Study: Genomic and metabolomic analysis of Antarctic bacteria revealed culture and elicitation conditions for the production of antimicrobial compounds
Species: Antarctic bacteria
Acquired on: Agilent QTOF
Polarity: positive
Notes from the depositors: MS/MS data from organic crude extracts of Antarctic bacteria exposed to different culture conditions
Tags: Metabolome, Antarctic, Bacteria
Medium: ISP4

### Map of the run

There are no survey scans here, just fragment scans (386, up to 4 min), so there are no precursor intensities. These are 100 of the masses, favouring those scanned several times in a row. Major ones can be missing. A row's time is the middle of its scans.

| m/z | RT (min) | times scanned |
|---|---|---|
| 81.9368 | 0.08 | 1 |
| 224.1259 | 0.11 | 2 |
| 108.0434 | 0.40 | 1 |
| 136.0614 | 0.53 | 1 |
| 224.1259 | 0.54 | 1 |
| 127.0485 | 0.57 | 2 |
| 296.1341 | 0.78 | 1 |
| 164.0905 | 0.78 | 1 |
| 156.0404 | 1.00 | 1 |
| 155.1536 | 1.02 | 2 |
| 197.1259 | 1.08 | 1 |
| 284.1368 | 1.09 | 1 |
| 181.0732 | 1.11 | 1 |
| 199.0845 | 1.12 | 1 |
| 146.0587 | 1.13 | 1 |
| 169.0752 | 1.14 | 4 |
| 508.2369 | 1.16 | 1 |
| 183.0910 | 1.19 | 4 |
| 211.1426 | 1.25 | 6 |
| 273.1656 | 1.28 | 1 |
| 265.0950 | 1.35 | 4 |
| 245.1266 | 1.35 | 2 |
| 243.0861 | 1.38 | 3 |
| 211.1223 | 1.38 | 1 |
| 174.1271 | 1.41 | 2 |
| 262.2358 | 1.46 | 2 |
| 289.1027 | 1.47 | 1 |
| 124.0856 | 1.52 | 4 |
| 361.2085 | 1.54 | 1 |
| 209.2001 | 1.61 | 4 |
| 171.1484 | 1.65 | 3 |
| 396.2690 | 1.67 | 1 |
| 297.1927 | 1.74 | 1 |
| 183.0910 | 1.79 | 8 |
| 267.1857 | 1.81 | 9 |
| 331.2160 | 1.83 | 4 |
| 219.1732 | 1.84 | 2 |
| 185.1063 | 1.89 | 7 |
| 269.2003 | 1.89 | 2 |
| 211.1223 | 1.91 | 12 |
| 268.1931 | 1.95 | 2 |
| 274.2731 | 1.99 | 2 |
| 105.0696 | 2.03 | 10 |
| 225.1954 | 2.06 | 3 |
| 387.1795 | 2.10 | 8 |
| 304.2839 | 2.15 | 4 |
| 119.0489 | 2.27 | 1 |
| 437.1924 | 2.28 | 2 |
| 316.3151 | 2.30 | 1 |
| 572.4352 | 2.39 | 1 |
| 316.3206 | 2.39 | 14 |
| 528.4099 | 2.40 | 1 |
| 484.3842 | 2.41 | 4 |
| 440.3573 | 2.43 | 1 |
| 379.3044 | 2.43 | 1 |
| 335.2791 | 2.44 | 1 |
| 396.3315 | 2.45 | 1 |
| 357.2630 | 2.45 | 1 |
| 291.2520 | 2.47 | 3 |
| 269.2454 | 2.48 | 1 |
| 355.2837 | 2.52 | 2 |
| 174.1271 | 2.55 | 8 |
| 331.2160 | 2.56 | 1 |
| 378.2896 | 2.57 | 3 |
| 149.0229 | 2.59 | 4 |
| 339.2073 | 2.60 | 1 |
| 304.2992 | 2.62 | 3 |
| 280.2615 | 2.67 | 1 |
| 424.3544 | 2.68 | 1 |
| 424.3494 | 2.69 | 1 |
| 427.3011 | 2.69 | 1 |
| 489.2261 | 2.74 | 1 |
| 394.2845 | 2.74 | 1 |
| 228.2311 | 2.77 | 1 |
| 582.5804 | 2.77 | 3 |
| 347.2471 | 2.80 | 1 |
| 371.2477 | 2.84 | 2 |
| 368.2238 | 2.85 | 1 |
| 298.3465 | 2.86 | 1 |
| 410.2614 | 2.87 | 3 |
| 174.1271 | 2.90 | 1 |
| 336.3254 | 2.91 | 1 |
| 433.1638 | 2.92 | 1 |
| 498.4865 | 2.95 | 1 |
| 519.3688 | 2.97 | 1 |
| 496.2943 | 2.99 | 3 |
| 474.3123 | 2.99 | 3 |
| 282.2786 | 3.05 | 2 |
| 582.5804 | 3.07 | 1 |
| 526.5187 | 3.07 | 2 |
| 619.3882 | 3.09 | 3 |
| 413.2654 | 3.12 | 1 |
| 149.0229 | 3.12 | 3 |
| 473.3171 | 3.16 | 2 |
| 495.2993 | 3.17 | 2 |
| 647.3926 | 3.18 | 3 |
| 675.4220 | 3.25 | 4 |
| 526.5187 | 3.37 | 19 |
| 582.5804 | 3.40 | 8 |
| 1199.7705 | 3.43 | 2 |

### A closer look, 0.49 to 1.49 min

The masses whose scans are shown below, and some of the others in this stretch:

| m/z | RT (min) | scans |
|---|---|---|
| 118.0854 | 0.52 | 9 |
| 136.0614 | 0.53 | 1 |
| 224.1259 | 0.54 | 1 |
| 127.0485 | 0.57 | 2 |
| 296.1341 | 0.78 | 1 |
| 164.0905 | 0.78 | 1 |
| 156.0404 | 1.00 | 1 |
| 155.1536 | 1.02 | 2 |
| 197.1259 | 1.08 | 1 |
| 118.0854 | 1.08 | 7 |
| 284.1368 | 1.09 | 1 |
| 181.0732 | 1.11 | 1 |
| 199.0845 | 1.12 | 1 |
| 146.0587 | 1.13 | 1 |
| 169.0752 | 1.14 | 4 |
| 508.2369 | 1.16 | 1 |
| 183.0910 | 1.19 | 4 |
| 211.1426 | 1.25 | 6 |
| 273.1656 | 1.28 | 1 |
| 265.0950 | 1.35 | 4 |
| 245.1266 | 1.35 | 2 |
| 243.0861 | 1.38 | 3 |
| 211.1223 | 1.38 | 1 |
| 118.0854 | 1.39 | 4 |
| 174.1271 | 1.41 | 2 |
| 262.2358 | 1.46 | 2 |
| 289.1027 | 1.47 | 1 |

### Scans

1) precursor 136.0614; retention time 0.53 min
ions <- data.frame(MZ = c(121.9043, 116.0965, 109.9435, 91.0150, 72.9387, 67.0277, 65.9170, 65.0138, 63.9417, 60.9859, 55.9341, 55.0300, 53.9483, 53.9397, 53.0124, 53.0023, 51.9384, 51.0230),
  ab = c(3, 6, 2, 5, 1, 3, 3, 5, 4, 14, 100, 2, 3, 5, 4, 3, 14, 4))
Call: Best ion formula, uncertain: C5H6N5+. Some main peaks are unassigned, so the spectrum may be mixed.

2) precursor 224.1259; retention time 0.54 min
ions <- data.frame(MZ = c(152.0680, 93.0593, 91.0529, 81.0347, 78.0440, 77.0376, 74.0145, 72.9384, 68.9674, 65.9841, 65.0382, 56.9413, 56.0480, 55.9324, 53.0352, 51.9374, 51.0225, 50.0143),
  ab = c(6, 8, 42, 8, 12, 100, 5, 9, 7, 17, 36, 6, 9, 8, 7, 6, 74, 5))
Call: The ion is C12H18NO3+. This scan alone may not settle the call.
Annotated peaks: 51.0225: C4H3+; 56.0480: C3H6N+; 65.0382: C5H5+; 77.0376: C6H5+; 81.0347: C5H5O+; 91.0529: C7H7+

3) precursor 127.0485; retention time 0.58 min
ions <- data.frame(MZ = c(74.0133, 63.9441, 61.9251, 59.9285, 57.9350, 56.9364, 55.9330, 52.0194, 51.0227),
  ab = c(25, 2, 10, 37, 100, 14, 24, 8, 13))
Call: Best ion formula, uncertain: C5H7N2O2+. This scan alone may not settle the call. Some main peaks are unassigned, so the spectrum may be mixed.

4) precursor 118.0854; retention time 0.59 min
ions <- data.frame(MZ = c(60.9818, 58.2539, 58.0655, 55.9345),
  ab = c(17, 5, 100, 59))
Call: Best ion formula, uncertain: C5H12NO2+. Class: Carboxylic acids and derivatives.
Annotated peaks: 58.0655: C3H8N+ (loss of C2H4O2)

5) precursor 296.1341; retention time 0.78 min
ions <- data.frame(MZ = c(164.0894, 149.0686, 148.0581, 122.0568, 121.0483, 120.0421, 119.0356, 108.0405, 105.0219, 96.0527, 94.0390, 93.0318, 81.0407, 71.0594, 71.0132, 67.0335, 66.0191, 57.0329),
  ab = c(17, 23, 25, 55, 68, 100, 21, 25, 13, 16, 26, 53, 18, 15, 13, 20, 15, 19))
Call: [M+H]+ of C12H17N5O4, probably N6,N6-Dimethyladenosine, CN(C)c1ncnc2c1ncn2C1OC(CO)C(O)C1O.
Chance of each structure for C12H17N5O4 [M+H]+: N6,N6-Dimethyladenosine, CN(C)c1ncnc2c1ncn2C1OC(CO)C(O)C1O, p=0.75; something else, p=0.25
Annotated peaks: 57.0329: C3H5O+; 71.0132: C3H3O2+; 71.0594: C3H7N2+; 94.0390: C4H4N3+; 119.0356: C5H3N4+; 121.0483: C4H9O4+

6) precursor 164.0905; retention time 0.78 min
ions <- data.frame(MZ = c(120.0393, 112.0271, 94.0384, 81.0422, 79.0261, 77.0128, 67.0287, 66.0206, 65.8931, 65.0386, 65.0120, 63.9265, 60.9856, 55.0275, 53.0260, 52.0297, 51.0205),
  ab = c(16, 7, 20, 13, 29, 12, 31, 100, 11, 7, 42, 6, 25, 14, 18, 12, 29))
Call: The ion is C7H10N5+. May be an in-source fragment.
Annotated peaks: 55.0275: C2H3N2+; 65.0120: C3HN2+ (loss of C4H9N3); 67.0287: C3H3N2+ (loss of C4H7N3); 77.0128: C4HN2+ (loss of C3H9N3); 94.0384: C4H4N3+ (loss of C3H6N2)

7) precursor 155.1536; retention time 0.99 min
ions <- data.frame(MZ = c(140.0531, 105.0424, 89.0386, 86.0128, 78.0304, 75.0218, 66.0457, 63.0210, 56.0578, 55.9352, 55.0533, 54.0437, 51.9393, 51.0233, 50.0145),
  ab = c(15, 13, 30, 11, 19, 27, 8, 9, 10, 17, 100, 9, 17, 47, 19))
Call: Ion C9H19N2+, likely [M+H]+ of C9H18N2; structure open. This scan alone may not settle the call.
Annotated peaks: 51.0233: C4H3+; 55.0533: C4H7+

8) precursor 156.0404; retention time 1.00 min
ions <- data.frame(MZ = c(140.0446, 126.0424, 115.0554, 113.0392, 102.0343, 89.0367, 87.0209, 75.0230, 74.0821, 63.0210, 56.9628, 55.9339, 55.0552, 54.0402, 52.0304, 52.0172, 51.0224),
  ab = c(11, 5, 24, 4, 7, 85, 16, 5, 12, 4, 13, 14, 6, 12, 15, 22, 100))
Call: Fragments with one fitting formula: 102.0343 C7H4N+, 52.0172 C3H2N+.

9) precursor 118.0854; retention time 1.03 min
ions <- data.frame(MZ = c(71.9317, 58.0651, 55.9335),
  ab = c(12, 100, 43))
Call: The ion is C5H12NO2+.
Annotated peaks: 58.0651: C3H8N+ (loss of C2H4O2)

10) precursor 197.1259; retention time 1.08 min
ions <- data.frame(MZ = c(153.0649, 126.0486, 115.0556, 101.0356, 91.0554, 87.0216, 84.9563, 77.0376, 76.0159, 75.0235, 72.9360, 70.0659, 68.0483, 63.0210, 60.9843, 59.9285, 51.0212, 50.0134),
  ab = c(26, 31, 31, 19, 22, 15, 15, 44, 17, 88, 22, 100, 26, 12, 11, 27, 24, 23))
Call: Ion C10H17N2O2+, likely [M+H]+ of C10H16N2O2; structure open. This scan alone may not settle the call.
Annotated peaks: 51.0212: C4H3+; 68.0483: C4H6N+; 70.0659: C4H8N+; 77.0376: C6H5+; 91.0554: C7H7+; 101.0356: C3H5N2O2+ (loss of C7H12); 153.0649: C7H9N2O2+ (loss of C3H8)

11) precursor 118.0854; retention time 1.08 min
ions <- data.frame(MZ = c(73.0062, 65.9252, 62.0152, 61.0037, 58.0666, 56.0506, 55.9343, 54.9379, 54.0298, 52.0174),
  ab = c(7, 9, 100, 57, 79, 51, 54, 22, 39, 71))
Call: Best ion formula, uncertain: C5H12NO2+. Some main peaks are unassigned, so the spectrum may be mixed.

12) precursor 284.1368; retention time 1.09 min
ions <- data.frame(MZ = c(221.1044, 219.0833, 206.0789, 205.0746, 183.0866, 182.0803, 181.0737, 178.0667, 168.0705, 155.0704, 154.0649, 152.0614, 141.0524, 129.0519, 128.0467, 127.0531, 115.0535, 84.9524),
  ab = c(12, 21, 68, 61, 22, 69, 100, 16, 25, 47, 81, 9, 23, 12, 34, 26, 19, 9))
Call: Ion C16H18N3O2+, likely [M+H]+ of C16H17N3O2; structure open. Class: Harmala alkaloids.
Annotated peaks: 115.0535: C9H7+; 127.0531: C10H7+; 154.0649: C11H8N+; 181.0737: C12H9N2+; 205.0746: C14H9N2+; 221.1044: C15H13N2+ (loss of CH5NO2)

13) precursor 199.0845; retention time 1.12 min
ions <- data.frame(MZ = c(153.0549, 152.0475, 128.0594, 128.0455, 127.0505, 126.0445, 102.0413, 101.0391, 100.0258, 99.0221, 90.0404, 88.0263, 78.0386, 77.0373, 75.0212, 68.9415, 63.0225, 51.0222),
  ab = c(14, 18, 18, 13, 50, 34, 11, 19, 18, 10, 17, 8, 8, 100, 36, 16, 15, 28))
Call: Best ion formula, uncertain: C12H11N2O+. Another ion of the same compound would help confirm this.
Annotated peaks: 51.0222: C4H3+; 63.0225: C5H3+; 77.0373: C6H5+; 101.0391: C8H5+ (loss of C4H6N2O); 152.0475: C11H6N+ (loss of CH5NO)

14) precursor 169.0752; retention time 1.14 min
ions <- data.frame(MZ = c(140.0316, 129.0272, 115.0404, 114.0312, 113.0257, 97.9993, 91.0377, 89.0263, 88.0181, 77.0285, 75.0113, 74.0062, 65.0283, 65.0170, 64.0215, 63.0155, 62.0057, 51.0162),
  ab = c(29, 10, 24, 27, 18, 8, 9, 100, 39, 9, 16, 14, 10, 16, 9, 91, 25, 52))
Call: The ion is C11H9N2+. This scan alone may not settle the call. Some main peaks are unassigned, so the spectrum may be mixed.

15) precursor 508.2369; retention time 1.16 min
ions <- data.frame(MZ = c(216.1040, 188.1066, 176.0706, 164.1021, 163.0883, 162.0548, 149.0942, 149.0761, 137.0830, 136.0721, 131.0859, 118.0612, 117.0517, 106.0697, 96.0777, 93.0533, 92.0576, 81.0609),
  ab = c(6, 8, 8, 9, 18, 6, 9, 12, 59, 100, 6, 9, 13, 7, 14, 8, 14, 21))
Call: Fragments with one fitting formula: 131.0859 C10H11+, 93.0533 C3H9O3+.

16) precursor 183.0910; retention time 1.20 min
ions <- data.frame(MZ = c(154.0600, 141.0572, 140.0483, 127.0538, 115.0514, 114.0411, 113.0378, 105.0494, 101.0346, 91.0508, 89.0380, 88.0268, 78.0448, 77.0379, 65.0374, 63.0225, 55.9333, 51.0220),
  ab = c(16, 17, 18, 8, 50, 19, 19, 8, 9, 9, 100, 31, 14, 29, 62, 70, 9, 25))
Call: Tentatively Harman, Cc1nccc2c1[nH]c1ccccc12 (C12H10N2, [M+H]+).
Chance of each structure for C12H10N2 [M+H]+: Harman, Cc1nccc2c1[nH]c1ccccc12, p=0.53; Marinoquinoline A, Cc1nc2ccccc2c2cc[nH]c12, p=0.03; something else, p=0.44
Annotated peaks: 51.0220: C4H3+; 63.0225: C5H3+; 65.0374: C5H5+; 77.0379: C6H5+; 89.0380: C7H5+ (loss of C5H6N2); 113.0378: C9H5+ (loss of C3H6N2); 127.0538: C10H7+ (loss of C2H4N2); 140.0483: C10H6N+ (loss of C2H5N)

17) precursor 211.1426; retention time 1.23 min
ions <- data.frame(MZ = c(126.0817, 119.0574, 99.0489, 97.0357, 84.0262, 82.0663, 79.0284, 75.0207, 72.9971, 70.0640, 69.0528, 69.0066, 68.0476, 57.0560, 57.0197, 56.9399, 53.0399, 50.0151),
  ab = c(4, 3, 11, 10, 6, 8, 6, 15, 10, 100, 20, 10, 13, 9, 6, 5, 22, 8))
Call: Ion C11H19N2O2+, likely [M+H]+ of C11H18N2O2; structure open. Class: Carboxylic acids and derivatives. This scan alone may not settle the call.
Chance of each structure for C11H18N2O2 [M+H]+: Cyclo(proline-leucine), CC(C)CC1NC(=O)C2CCCN2C1=O, p=0.47; something else, p=0.53
Annotated peaks: 53.0399: C4H5+; 68.0476: C4H6N+; 69.0066: C2HN2O+; 70.0640: C4H8N+; 79.0284: C4H3N2+; 82.0663: C5H8N+

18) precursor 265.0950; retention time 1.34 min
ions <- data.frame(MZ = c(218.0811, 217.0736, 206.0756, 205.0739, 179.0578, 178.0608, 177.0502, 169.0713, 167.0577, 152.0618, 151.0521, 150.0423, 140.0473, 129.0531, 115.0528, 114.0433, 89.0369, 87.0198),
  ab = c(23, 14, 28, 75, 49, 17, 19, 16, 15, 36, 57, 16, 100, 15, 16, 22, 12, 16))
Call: Best ion formula, uncertain: C16H13N2O2+. This scan alone may not settle the call. Some main peaks are unassigned, so the spectrum may be mixed.

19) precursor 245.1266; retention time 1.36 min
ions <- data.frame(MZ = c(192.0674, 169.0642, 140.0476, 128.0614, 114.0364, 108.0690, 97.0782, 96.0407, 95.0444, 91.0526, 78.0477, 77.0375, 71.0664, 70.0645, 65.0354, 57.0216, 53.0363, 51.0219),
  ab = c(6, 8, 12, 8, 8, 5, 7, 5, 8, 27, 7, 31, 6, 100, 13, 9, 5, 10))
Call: [M+H]+ of C14H16N2O2; a weak lead is cyclo(L-Phe-D-Pro), O=C1NC(Cc2ccccc2)C(=O)N2CCCC12 or something close to it.
Annotated peaks: 51.0219: C4H3+; 70.0645: C4H8N+; 77.0375: C6H5+; 91.0526: C7H7+; 140.0476: C10H6N+; 169.0642: C12H9O+ (loss of C2H8N2O)

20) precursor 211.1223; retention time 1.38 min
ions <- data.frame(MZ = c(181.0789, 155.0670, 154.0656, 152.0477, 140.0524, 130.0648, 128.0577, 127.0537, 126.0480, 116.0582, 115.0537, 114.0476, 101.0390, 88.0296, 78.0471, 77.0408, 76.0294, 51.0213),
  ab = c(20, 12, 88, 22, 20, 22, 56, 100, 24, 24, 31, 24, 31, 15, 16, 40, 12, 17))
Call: Ion C14H15N2+, likely [M+H]+ of C14H14N2; structure open.
Chance of each structure for C14H14N2 [M+H]+: 1-propyl-9H-pyrido[3,4-b]indole, CCCc1nccc2c1[nH]c1ccccc12, p=0.12; something else, p=0.88
Annotated peaks: 51.0213: C4H3+; 101.0390: C8H5+; 115.0537: C9H7+ (loss of C5H8N2); 127.0537: C10H7+ (loss of C4H8N2); 130.0648: C9H8N+ (loss of C5H7N); 152.0477: C11H6N+ (loss of C3H9N); 154.0656: C11H8N+ (loss of C3H7N)

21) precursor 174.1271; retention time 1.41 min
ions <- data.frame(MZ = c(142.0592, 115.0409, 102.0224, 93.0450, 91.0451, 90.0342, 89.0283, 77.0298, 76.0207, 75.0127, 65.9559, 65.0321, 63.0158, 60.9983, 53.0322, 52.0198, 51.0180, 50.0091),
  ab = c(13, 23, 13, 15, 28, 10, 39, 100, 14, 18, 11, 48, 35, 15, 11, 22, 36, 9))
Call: Best ion formula, uncertain: C12H16N+. Some main peaks are unassigned, so the spectrum may be mixed.

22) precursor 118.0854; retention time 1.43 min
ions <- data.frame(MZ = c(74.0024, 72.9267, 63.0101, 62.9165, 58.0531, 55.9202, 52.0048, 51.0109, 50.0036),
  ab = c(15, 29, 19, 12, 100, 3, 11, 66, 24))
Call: The ion is C5H12NO2+. Some main peaks are unassigned, so the spectrum may be mixed.

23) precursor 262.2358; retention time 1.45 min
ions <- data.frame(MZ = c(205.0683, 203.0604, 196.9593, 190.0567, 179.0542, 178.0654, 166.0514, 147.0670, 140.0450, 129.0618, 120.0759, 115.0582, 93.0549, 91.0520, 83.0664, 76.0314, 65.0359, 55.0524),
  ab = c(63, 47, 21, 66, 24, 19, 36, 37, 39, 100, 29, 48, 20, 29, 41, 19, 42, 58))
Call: Best ion formula, uncertain: C14H32NO3+. This scan alone may not settle the call. Some main peaks are unassigned, so the spectrum may be mixed.

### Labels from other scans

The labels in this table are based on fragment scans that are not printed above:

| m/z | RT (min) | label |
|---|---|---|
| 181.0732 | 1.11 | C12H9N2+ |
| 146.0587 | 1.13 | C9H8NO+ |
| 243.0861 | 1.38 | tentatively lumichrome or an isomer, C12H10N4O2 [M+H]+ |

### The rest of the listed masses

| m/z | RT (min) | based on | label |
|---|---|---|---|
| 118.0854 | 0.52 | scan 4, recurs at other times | tentatively C5H12NO2+ (perhaps background, or a peak's tail) |
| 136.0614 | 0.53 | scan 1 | tentatively C5H6N5+ (the spectrum may be mixed) |
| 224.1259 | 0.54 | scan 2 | probably C12H18NO3+ |
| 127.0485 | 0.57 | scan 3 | tentatively C5H7N2O2+ (the spectrum may be mixed) |
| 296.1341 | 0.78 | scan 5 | likely N6,N6-Dimethyladenosine, C12H17N5O4 [M+H]+ |
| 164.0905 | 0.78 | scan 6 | C7H10N5+ |
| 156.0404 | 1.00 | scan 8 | unassigned |
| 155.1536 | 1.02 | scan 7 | probably C9H18N2 [M+H]+ |
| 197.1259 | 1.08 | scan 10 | probably C10H16N2O2 [M+H]+ |
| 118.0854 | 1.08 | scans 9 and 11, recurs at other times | C5H12NO2+ (perhaps background, or a peak's tail) |
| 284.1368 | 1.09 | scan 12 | probably C16H17N3O2 [M+H]+ |
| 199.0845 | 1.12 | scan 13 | tentatively C12H11N2O+ |
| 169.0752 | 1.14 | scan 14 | probably C11H9N2+ (the spectrum may be mixed) |
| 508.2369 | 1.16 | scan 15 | unassigned |
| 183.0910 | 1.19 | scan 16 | tentatively Harman, C12H10N2 [M+H]+ |
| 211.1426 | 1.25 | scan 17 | probably C11H18N2O2 [M+H]+ |
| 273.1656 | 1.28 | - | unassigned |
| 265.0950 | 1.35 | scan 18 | tentatively C16H13N2O2+ (the spectrum may be mixed) |
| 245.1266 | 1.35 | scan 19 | tentatively cyclo(L-Phe-D-Pro) or an isomer, C14H16N2O2 [M+H]+ |
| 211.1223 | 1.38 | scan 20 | probably C14H14N2 [M+H]+ |
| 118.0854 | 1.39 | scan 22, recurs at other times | probably C5H12NO2+ (the spectrum may be mixed) (perhaps background, or a peak's tail) |
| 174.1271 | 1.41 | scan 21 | tentatively C12H16N+ (the spectrum may be mixed) |
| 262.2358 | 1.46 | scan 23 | tentatively C14H32NO3+ (the spectrum may be mixed) |
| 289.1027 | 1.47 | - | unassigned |